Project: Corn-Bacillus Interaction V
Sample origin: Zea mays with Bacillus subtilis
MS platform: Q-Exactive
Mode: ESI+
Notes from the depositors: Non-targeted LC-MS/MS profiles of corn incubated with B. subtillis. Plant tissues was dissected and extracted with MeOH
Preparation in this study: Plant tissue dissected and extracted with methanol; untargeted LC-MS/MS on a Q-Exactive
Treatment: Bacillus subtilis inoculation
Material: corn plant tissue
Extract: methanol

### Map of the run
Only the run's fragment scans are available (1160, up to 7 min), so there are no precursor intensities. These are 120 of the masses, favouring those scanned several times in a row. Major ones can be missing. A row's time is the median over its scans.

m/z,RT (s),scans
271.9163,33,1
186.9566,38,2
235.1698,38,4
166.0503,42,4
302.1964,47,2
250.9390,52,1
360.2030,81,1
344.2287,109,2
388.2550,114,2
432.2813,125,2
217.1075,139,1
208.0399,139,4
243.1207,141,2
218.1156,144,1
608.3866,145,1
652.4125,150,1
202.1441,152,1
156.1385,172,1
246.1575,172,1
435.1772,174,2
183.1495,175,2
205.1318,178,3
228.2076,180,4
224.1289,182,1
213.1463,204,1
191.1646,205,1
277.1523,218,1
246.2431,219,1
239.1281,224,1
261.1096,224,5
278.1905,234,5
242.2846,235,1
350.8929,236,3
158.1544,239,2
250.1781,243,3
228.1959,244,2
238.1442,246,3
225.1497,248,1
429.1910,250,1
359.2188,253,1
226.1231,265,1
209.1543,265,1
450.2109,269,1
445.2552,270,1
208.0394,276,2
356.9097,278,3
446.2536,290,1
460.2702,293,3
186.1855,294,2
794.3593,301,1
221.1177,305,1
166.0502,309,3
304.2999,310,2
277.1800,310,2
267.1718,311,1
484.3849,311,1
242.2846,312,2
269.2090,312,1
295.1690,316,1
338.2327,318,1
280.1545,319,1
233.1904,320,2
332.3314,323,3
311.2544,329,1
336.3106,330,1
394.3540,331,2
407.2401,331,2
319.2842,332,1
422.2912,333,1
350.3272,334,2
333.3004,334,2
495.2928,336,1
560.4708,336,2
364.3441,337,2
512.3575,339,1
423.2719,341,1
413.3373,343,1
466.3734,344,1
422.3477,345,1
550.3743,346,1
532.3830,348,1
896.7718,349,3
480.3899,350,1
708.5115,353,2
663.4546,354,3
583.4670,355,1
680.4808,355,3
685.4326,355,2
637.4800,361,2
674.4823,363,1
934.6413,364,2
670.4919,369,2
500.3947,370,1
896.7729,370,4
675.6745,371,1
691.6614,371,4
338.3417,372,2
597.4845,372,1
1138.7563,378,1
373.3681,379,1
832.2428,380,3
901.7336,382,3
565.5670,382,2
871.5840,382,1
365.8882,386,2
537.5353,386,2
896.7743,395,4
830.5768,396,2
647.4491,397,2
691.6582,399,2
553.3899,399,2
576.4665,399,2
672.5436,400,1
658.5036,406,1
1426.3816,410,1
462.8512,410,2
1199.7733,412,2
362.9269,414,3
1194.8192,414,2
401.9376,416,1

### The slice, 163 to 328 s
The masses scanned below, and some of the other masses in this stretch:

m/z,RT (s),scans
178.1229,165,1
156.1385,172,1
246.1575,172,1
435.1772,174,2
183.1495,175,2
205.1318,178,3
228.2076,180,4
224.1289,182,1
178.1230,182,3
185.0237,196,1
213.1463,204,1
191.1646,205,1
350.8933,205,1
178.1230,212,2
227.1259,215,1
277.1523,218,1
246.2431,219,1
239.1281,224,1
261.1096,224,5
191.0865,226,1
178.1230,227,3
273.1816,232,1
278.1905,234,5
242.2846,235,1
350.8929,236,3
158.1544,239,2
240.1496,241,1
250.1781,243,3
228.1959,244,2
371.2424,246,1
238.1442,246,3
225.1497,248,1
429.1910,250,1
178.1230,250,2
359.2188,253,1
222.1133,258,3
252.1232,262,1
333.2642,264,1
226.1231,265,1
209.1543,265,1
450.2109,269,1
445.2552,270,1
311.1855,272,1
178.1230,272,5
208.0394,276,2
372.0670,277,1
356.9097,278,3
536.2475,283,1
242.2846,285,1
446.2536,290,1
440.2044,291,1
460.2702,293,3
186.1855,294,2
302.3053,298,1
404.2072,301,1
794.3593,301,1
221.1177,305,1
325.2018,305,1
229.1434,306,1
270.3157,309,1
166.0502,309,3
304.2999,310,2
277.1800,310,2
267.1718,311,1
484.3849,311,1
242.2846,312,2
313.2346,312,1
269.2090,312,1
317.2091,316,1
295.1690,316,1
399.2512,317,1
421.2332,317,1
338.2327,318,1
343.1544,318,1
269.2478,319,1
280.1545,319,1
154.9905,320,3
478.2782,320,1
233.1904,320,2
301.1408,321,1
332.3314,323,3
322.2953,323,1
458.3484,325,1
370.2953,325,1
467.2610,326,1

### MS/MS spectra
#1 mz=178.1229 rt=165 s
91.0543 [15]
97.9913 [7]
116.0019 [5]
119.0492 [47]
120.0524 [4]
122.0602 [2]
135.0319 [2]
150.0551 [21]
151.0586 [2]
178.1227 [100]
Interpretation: Ion formula C11H16NO+; adduct and structure open. Confidence 0.96.
Annotated peaks: m/z 91.0543 C7H7+ (C4H9NO lost); m/z 119.0492 C8H7O+ (C3H9N lost); m/z 122.0602 C7H8NO+ (C4H8 lost); m/z 178.1227 C11H16NO+ precursor

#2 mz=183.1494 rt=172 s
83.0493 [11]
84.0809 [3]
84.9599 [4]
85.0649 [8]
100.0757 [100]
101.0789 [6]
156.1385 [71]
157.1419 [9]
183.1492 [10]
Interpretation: Likely formula C10H18N2O ([M+H]+, ion C10H19N2O+). Confidence 0.98.
Annotated peaks: m/z 83.0493 C5H7O+; m/z 85.0649 C5H9O+ (C5H10N2 lost); m/z 100.0757 C5H10NO+ (C5H9N lost); m/z 156.1385 C9H18NO+ (HCN lost); m/z 183.1492 C10H19N2O+ precursor

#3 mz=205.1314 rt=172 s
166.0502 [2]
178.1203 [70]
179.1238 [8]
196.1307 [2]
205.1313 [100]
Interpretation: Appears at about the same time as scan 2, and the two masses fit one molecule, C10H18N2O, as [M+H]+ there and [M+Na]+ here. So this ion is probably C10H18N2NaO+.
Annotated peaks: m/z 178.1203 C9H17NNaO+ (HCN lost); m/z 205.1313 C10H18N2NaO+ precursor

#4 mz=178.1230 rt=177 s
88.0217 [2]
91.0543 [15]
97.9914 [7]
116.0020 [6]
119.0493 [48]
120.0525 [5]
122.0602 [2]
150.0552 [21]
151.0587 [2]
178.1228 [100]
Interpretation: Ion formula C11H16NO+; adduct and structure open. Confidence 0.96.
Annotated peaks: m/z 91.0543 C7H7+ (C4H9NO lost); m/z 119.0493 C8H7O+ (C3H9N lost); m/z 178.1228 C11H16NO+ precursor

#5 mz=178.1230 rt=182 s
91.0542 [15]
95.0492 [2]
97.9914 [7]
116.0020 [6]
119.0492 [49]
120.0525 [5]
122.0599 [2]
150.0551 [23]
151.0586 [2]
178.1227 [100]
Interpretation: Ion formula C11H16NO+; adduct and structure open. Confidence 0.96.
Annotated peaks: m/z 91.0542 C7H7+ (C4H9NO lost); m/z 95.0492 C6H7O+ (C5H9N lost); m/z 119.0492 C8H7O+ (C3H9N lost); m/z 122.0599 C7H8NO+ (C4H8 lost); m/z 178.1227 C11H16NO+ precursor

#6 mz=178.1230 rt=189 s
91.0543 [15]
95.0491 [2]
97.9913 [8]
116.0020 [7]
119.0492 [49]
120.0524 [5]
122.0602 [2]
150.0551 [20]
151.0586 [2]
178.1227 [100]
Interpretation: Ion formula C11H16NO+; adduct and structure open. Confidence 0.96.
Annotated peaks: m/z 91.0543 C7H7+ (C4H9NO lost); m/z 95.0491 C6H7O+ (C5H9N lost); m/z 119.0492 C8H7O+ (C3H9N lost); m/z 178.1227 C11H16NO+ precursor

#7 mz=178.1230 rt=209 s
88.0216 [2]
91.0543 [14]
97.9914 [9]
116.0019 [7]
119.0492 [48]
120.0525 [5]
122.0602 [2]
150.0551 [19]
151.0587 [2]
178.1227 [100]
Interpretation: Ion formula C11H16NO+; adduct and structure open. Confidence 0.96.
Annotated peaks: m/z 91.0543 C7H7+ (C4H9NO lost); m/z 119.0492 C8H7O+ (C3H9N lost); m/z 178.1227 C11H16NO+ precursor

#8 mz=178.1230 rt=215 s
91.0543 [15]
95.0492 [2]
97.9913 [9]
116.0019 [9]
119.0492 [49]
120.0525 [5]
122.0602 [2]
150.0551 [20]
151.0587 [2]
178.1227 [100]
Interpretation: Ion formula C11H16NO+; adduct and structure open. Confidence 0.96.
Annotated peaks: m/z 91.0543 C7H7+ (C4H9NO lost); m/z 119.0492 C8H7O+ (C3H9N lost); m/z 122.0602 C7H8NO+ (C4H8 lost); m/z 178.1227 C11H16NO+ precursor

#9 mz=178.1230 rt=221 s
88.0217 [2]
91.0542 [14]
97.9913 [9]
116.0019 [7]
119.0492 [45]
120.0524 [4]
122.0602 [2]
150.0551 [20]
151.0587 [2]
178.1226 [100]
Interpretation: Ion formula C11H16NO+; adduct and structure open. Confidence 0.96.
Annotated peaks: m/z 91.0542 C7H7+ (C4H9NO lost); m/z 119.0492 C8H7O+ (C3H9N lost); m/z 122.0602 C7H8NO+ (C4H8 lost); m/z 178.1226 C11H16NO+ precursor

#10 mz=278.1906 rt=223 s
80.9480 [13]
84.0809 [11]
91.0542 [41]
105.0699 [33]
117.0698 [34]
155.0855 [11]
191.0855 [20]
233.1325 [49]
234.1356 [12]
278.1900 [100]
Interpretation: Ion formula C20H24N+; adduct and structure open. Confidence 1.00.
Annotated peaks: m/z 84.0809 C5H10N+; m/z 91.0542 C7H7+; m/z 105.0699 C8H9+; m/z 117.0698 C9H9+; m/z 155.0855 C12H11+; m/z 191.0855 C15H11+ (C5H13N lost); m/z 233.1325 C18H17+ (C2H7N lost); m/z 278.1900 C20H24N+ precursor

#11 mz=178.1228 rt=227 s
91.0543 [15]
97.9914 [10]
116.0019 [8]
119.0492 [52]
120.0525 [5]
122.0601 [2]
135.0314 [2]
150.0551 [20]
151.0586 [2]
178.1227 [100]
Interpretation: Ion formula C11H16NO+; adduct and structure open. Confidence 0.96.
Annotated peaks: m/z 91.0543 C7H7+ (C4H9NO lost); m/z 119.0492 C8H7O+ (C3H9N lost); m/z 122.0601 C7H8NO+ (C4H8 lost); m/z 178.1227 C11H16NO+ precursor

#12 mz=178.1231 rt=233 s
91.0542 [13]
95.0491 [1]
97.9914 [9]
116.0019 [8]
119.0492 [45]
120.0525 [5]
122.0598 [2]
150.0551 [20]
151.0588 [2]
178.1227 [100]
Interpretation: Ion formula C11H16NO+; adduct and structure open. Confidence 0.96.
Annotated peaks: m/z 91.0542 C7H7+ (C4H9NO lost); m/z 119.0492 C8H7O+ (C3H9N lost); m/z 178.1227 C11H16NO+ precursor

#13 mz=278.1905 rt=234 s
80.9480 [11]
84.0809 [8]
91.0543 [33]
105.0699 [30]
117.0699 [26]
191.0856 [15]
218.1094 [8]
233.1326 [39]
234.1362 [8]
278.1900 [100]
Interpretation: Ion formula C20H24N+; adduct and structure open. Confidence 1.00.
Annotated peaks: m/z 84.0809 C5H10N+; m/z 91.0543 C7H7+; m/z 105.0699 C8H9+; m/z 117.0699 C9H9+; m/z 191.0856 C15H11+ (C5H13N lost); m/z 218.1094 C17H14+•; m/z 233.1326 C18H17+ (C2H7N lost); m/z 278.1900 C20H24N+ precursor

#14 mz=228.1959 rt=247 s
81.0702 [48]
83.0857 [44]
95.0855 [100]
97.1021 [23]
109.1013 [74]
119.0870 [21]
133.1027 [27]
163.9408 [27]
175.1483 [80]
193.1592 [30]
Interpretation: Ion formula C13H26NO2+; adduct and structure open. Confidence 1.00. Class: Fatty Acyls.
Annotated peaks: m/z 81.0702 C6H9+; m/z 83.0857 C6H11+; m/z 95.0855 C7H11+; m/z 97.1021 C7H13+; m/z 109.1013 C8H13+; m/z 175.1483 C13H19+ (2 H2O + NH3 lost); m/z 193.1592 C13H21O+ (H2O + NH3 lost)

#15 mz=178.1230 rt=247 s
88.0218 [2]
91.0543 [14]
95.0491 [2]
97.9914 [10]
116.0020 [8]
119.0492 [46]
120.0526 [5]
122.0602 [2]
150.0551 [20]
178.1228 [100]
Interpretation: Ion formula C11H16NO+; adduct and structure open. Confidence 0.96.
Annotated peaks: m/z 91.0543 C7H7+ (C4H9NO lost); m/z 119.0492 C8H7O+ (C3H9N lost); m/z 178.1228 C11H16NO+ precursor

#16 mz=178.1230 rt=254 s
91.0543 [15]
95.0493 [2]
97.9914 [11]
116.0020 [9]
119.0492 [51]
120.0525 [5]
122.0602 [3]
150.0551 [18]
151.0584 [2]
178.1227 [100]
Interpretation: Ion formula C11H16NO+; adduct and structure open. Confidence 0.96.
Annotated peaks: m/z 91.0543 C7H7+ (C4H9NO lost); m/z 119.0492 C8H7O+ (C3H9N lost); m/z 122.0602 C7H8NO+ (C4H8 lost); m/z 178.1227 C11H16NO+ precursor

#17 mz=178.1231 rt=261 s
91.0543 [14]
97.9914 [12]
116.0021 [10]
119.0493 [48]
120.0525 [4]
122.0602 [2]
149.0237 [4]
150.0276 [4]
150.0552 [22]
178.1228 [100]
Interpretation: Ion formula C11H16NO+; adduct and structure open. May be an in-source fragment. Confidence 0.96.
Annotated peaks: m/z 91.0543 C7H7+ (C4H9NO lost); m/z 119.0493 C8H7O+ (C3H9N lost); m/z 122.0602 C7H8NO+ (C4H8 lost); m/z 178.1228 C11H16NO+ precursor

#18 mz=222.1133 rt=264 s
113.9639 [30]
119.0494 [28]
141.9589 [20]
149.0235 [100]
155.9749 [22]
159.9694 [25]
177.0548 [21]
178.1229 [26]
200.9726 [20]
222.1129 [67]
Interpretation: Ion formula C12H16NO3+; adduct and structure open. Confidence 1.00.
Annotated peaks: m/z 119.0494 C8H7O+; m/z 149.0235 C8H5O3+ (C4H11N lost); m/z 177.0548 C10H9O3+ (C2H7N lost); m/z 178.1229 C11H16NO+ (CO2 lost); m/z 222.1129 C12H16NO3+ precursor
Structure candidates for C12H16NO3 [M]+, most likely first: C[N+](C)(C)CC(=O)c1ccc(C(=O)O)cc1 (in silico), p=0.10; [2-(1,3-benzodioxol-5-yl)-2-oxoethyl]-trimethylazanium, C[N+](C)(C)CC(=O)c1ccc2c(c1)OCO2, p=0.03; none of these, p=0.87

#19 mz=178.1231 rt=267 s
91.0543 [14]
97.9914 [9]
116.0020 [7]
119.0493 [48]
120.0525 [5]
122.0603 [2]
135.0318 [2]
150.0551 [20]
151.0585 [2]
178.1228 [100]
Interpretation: Ion formula C11H16NO+; adduct and structure open. May be an in-source fragment. Confidence 0.96.
Annotated peaks: m/z 91.0543 C7H7+ (C4H9NO lost); m/z 119.0493 C8H7O+ (C3H9N lost); m/z 122.0603 C7H8NO+ (C4H8 lost); m/z 178.1228 C11H16NO+ precursor

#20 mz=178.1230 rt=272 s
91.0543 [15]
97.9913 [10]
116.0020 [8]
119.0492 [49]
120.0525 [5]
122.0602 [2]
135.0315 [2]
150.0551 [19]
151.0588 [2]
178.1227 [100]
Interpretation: Ion formula C11H16NO+; adduct and structure open. Confidence 0.96.
Annotated peaks: m/z 91.0543 C7H7+ (C4H9NO lost); m/z 119.0492 C8H7O+ (C3H9N lost); m/z 122.0602 C7H8NO+ (C4H8 lost); m/z 178.1227 C11H16NO+ precursor

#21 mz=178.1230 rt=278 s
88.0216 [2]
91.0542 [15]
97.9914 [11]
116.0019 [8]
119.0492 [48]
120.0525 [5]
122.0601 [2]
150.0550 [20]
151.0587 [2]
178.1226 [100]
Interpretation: Ion formula C11H16NO+; adduct and structure open. Confidence 0.96.
Annotated peaks: m/z 91.0542 C7H7+ (C4H9NO lost); m/z 119.0492 C8H7O+ (C3H9N lost); m/z 122.0601 C7H8NO+ (C4H8 lost); m/z 178.1226 C11H16NO+ precursor

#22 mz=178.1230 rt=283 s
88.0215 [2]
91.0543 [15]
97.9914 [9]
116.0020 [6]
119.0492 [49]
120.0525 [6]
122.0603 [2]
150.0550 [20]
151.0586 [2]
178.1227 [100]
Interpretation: Ion formula C11H16NO+; adduct and structure open. Confidence 0.96.
Annotated peaks: m/z 91.0543 C7H7+ (C4H9NO lost); m/z 119.0492 C8H7O+ (C3H9N lost); m/z 122.0603 C7H8NO+ (C4H8 lost); m/z 178.1227 C11H16NO+ precursor

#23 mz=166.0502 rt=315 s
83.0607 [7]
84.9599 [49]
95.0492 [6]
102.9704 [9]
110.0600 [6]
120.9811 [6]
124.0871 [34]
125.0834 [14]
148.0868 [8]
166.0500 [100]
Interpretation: Ion formula C8H8NO3+; adduct and structure open. This scan alone may not settle the call.

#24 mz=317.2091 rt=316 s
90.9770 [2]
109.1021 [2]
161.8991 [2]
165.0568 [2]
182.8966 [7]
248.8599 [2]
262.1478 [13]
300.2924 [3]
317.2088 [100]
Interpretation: Tentative composition C18H30NaO3+. This scan alone may not settle the call.

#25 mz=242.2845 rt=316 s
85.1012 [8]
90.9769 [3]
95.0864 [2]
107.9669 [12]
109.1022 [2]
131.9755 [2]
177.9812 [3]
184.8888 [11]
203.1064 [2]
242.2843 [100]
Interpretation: Tentative composition C16H36N+.

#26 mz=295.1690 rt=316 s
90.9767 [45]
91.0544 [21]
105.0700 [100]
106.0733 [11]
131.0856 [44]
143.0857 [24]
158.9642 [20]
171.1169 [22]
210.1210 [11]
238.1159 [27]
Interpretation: Unassigned.

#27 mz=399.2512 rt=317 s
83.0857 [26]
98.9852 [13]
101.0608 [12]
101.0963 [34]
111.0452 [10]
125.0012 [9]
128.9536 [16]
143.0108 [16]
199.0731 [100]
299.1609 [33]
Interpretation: Best structure, with high confidence: Tri(butoxyethyl)phosphate, CCCCOCCOP(=O)(OCCOCCCC)OCCOCCCC (C18H39O7P, [M+H]+). Confidence 0.91.
Annotated peaks: m/z 83.0857 C6H11+; m/z 98.9852 H4O4P+; m/z 101.0963 C6H13O+; m/z 143.0108 C2H8O5P+; m/z 199.0731 C6H16O5P+; m/z 299.1609 C12H28O6P+
Structure candidates for C18H39O7P [M+H]+, most likely first: Tri(butoxyethyl)phosphate, CCCCOCCOP(=O)(OCCOCCCC)OCCOCCCC, p=0.91; none of these, p=0.09

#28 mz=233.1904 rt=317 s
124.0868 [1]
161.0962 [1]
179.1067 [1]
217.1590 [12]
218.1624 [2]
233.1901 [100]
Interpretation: Likely formula C16H24O ([M+H]+, ion C16H25O+). Confidence 0.81.
Annotated peaks: m/z 161.0962 C11H13O+ (C5H12 lost); m/z 217.1590 C15H21O+ (CH4 lost); m/z 233.1901 C16H25O+ precursor
Structure candidates for C16H24O [M+H]+, most likely first: 1-(3,5-ditert-butylphenyl)ethanone, CC(=O)c1cc(C(C)(C)C)cc(C(C)(C)C)c1, p=0.11; p-Octylacetophenone, CCCCCCCCc1ccc(C(C)=O)cc1, p=0.04; none of these, p=0.85

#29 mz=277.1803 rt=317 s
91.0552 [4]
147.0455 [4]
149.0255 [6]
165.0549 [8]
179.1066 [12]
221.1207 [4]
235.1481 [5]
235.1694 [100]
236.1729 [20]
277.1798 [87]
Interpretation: Ion formula C17H25O3+; adduct and structure open. This scan alone may not settle the call. Confidence 0.97.
Annotated peaks: m/z 165.0549 C9H9O3+; m/z 179.1066 C11H15O2+ (C6H10O lost); m/z 235.1694 C15H23O2+ (C2H2O lost); m/z 277.1798 C17H25O3+ precursor
Structure candidates for C17H24O3 [M+H]+, most likely first: (3,6-ditert-butyl-2-formylphenyl) acetate, CC(=O)Oc1c(C(C)(C)C)ccc(C(C)(C)C)c1C=O, p=0.08; (2,6-ditert-butyl-4-formylphenyl) acetate, CC(=O)Oc1c(C(C)(C)C)cc(C=O)cc1C(C)(C)C, p=0.03; CC(=O)OC=C1C=C(C(C)(C)C)C(=O)C(C(C)(C)C)=C1, p=0.03; none of these, p=0.86

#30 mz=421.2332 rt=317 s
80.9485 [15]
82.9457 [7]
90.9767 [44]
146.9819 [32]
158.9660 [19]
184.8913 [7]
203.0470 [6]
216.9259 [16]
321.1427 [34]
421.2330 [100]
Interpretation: Appears at about the same time as scan 27, and together they fit one molecule, C18H39O7P, as [M+H]+ there and [M+Na]+ here. The ion is then C18H39NaO7P+.

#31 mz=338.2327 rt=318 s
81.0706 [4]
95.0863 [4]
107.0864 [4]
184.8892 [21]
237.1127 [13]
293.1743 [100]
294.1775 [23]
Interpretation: Tentative composition C19H32NO4+. This ion alone may not settle the call. Confidence 0.60.
Annotated peaks: m/z 81.0706 C6H9+; m/z 107.0864 C8H11+; m/z 237.1127 C13H17O4+; m/z 293.1743 C17H25O4+ (C2H7N lost)

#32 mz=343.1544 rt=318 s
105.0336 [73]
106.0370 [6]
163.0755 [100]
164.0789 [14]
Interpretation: [M+H]+ of C20H22O5; best candidate, uncertain: Di(propylene glycol) dibenzoate, CC(COCC(C)OC(=O)c1ccccc1)OC(=O)c1ccccc1. Confidence 0.61.
Annotated peaks: m/z 105.0336 C7H5O+; m/z 163.0755 C10H11O2+
Structure candidates for C20H22O5 [M+H]+, most likely first: Di(propylene glycol) dibenzoate, CC(COCC(C)OC(=O)c1ccccc1)OC(=O)c1ccccc1, p=0.61; 2-(2-benzoyloxypropoxy)propyl benzoate, CC(COC(=O)c1ccccc1)OCC(C)OC(=O)c1ccccc1, p=0.11; 3-(3-benzoyloxypropoxy)propyl benzoate, O=C(OCCCOCCCOC(=O)c1ccccc1)c1ccccc1, p=0.10; 2-(1-benzoyloxypropan-2-yloxy)propyl benzoate, CC(COC(=O)c1ccccc1)OC(C)COC(=O)c1ccccc1, p=0.09; none of these, p=0.09

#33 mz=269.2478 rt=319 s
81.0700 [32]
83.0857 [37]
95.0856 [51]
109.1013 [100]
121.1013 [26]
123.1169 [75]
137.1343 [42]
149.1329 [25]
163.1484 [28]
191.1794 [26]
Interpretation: Likely formula C17H32O2 ([M+H]+, ion C17H33O2+). Confidence 0.83.
Annotated peaks: m/z 81.0700 C6H9+; m/z 83.0857 C6H11+; m/z 95.0856 C7H11+; m/z 109.1013 C8H13+; m/z 121.1013 C9H13+; m/z 123.1169 C9H15+; m/z 191.1794 C14H23+

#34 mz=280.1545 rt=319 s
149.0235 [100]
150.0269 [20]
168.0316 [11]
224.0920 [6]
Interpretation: Tentative composition C15H22NO4+. Confidence 0.58.
Annotated peaks: m/z 149.0235 C8H5O3+; m/z 224.0920 C11H14NO4+ (C4H8 lost)

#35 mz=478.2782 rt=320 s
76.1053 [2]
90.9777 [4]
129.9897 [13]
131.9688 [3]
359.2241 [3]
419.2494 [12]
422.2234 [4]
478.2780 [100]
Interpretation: Tentative composition C24H41NNaO7+. This ion alone may not settle the call.

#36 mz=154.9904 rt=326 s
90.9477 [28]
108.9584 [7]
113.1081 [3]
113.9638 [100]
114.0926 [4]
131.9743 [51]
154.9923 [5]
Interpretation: Reads as inorganic or metal-containing ion. Confidence 0.80.

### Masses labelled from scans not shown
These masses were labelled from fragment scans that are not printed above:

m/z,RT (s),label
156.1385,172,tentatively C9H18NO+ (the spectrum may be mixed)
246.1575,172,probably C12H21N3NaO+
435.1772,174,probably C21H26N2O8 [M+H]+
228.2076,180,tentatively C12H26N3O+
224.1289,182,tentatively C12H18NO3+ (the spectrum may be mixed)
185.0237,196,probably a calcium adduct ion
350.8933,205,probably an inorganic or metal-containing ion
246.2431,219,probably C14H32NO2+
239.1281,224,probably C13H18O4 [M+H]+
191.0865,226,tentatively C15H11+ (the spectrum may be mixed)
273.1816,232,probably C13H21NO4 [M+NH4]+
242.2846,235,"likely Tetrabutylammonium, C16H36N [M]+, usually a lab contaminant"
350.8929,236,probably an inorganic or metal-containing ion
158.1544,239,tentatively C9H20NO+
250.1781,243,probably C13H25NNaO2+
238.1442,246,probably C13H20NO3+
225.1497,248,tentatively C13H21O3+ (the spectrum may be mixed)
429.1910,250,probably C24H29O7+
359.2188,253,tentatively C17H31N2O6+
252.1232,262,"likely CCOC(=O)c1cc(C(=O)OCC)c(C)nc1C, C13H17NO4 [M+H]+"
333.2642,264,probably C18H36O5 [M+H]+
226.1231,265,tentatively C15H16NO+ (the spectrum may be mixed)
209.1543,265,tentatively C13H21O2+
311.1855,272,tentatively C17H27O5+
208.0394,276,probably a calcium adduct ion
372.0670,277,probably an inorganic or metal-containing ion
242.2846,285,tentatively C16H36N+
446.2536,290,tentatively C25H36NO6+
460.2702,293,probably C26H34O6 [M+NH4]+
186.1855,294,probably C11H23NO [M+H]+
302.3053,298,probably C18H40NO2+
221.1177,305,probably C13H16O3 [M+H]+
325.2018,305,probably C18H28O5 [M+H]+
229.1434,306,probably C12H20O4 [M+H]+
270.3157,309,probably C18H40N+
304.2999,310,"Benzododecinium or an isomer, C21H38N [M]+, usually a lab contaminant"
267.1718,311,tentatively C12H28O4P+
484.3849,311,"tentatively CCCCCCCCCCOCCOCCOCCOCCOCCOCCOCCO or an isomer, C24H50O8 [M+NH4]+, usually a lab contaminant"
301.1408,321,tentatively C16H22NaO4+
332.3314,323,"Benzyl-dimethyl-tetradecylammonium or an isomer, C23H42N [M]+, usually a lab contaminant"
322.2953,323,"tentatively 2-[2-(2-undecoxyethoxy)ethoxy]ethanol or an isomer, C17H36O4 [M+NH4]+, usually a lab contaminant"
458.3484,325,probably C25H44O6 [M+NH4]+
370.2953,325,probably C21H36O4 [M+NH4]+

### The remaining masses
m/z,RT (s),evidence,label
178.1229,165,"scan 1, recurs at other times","C11H16NO+ (perhaps background, or a peak's tail)"
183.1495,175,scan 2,probably C10H18N2O [M+H]+
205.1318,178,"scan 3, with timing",probably [M+Na]+ of the molecule that gives 183.1495 (C10H18N2O)
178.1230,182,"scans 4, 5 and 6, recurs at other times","C11H16NO+ (perhaps background, or a peak's tail)"
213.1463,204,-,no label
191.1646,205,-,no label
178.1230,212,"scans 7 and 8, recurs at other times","C11H16NO+ (perhaps background, or a peak's tail)"
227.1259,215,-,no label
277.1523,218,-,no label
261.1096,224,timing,probably [M+Na]+ of the molecule that gives 239.1281 (C13H18O4)
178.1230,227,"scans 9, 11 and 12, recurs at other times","C11H16NO+ (perhaps background, or a peak's tail)"
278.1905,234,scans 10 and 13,C20H24N+
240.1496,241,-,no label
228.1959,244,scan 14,C13H26NO2+
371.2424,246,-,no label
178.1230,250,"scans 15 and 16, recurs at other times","C11H16NO+ (perhaps background, or a peak's tail)"
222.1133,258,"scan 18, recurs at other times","C12H16NO3+ (perhaps background, or a peak's tail)"
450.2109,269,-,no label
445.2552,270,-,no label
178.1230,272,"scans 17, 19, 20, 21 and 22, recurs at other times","C11H16NO+ (perhaps background, or a peak's tail)"
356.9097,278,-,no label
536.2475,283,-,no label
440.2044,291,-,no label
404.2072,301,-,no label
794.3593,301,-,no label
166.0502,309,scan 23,probably C8H8NO3+
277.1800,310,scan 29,probably C17H25O3+
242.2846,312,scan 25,tentatively C16H36N+
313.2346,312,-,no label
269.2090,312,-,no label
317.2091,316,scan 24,tentatively C18H30NaO3+
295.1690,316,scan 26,no label
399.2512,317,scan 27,"Tri(butoxyethyl)phosphate, C18H39O7P [M+H]+, usually a lab contaminant"
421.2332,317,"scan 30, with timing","probably [M+Na]+ of the molecule that gives 399.2512 (Tri(butoxyethyl)phosphate), usually a lab contaminant"
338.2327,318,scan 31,tentatively C19H32NO4+
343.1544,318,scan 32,"tentatively Di(propylene glycol) dibenzoate, C20H22O5 [M+H]+, usually a lab contaminant"
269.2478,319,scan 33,probably C17H32O2 [M+H]+
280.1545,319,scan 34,tentatively C15H22NO4+
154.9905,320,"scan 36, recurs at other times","probably an inorganic or metal-containing ion (perhaps background, or a peak's tail)"
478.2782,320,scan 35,tentatively C24H41NNaO7+
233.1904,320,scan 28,probably C16H24O [M+H]+
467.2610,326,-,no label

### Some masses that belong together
- At 175 s, 2 masses probably come from one molecule, C10H18N2O: 183.1495 [M+H]+ and 205.1318 [M+Na]+.
- At 224 s, 2 masses probably come from one molecule, C13H18O4: 239.1281 [M+H]+ and 261.1096 [M+Na]+.
- At 317 s, 2 masses probably come from one molecule, Tri(butoxyethyl)phosphate (C18H39O7P), usually a lab contaminant: 399.2512 [M+H]+ and 421.2332 [M+Na]+.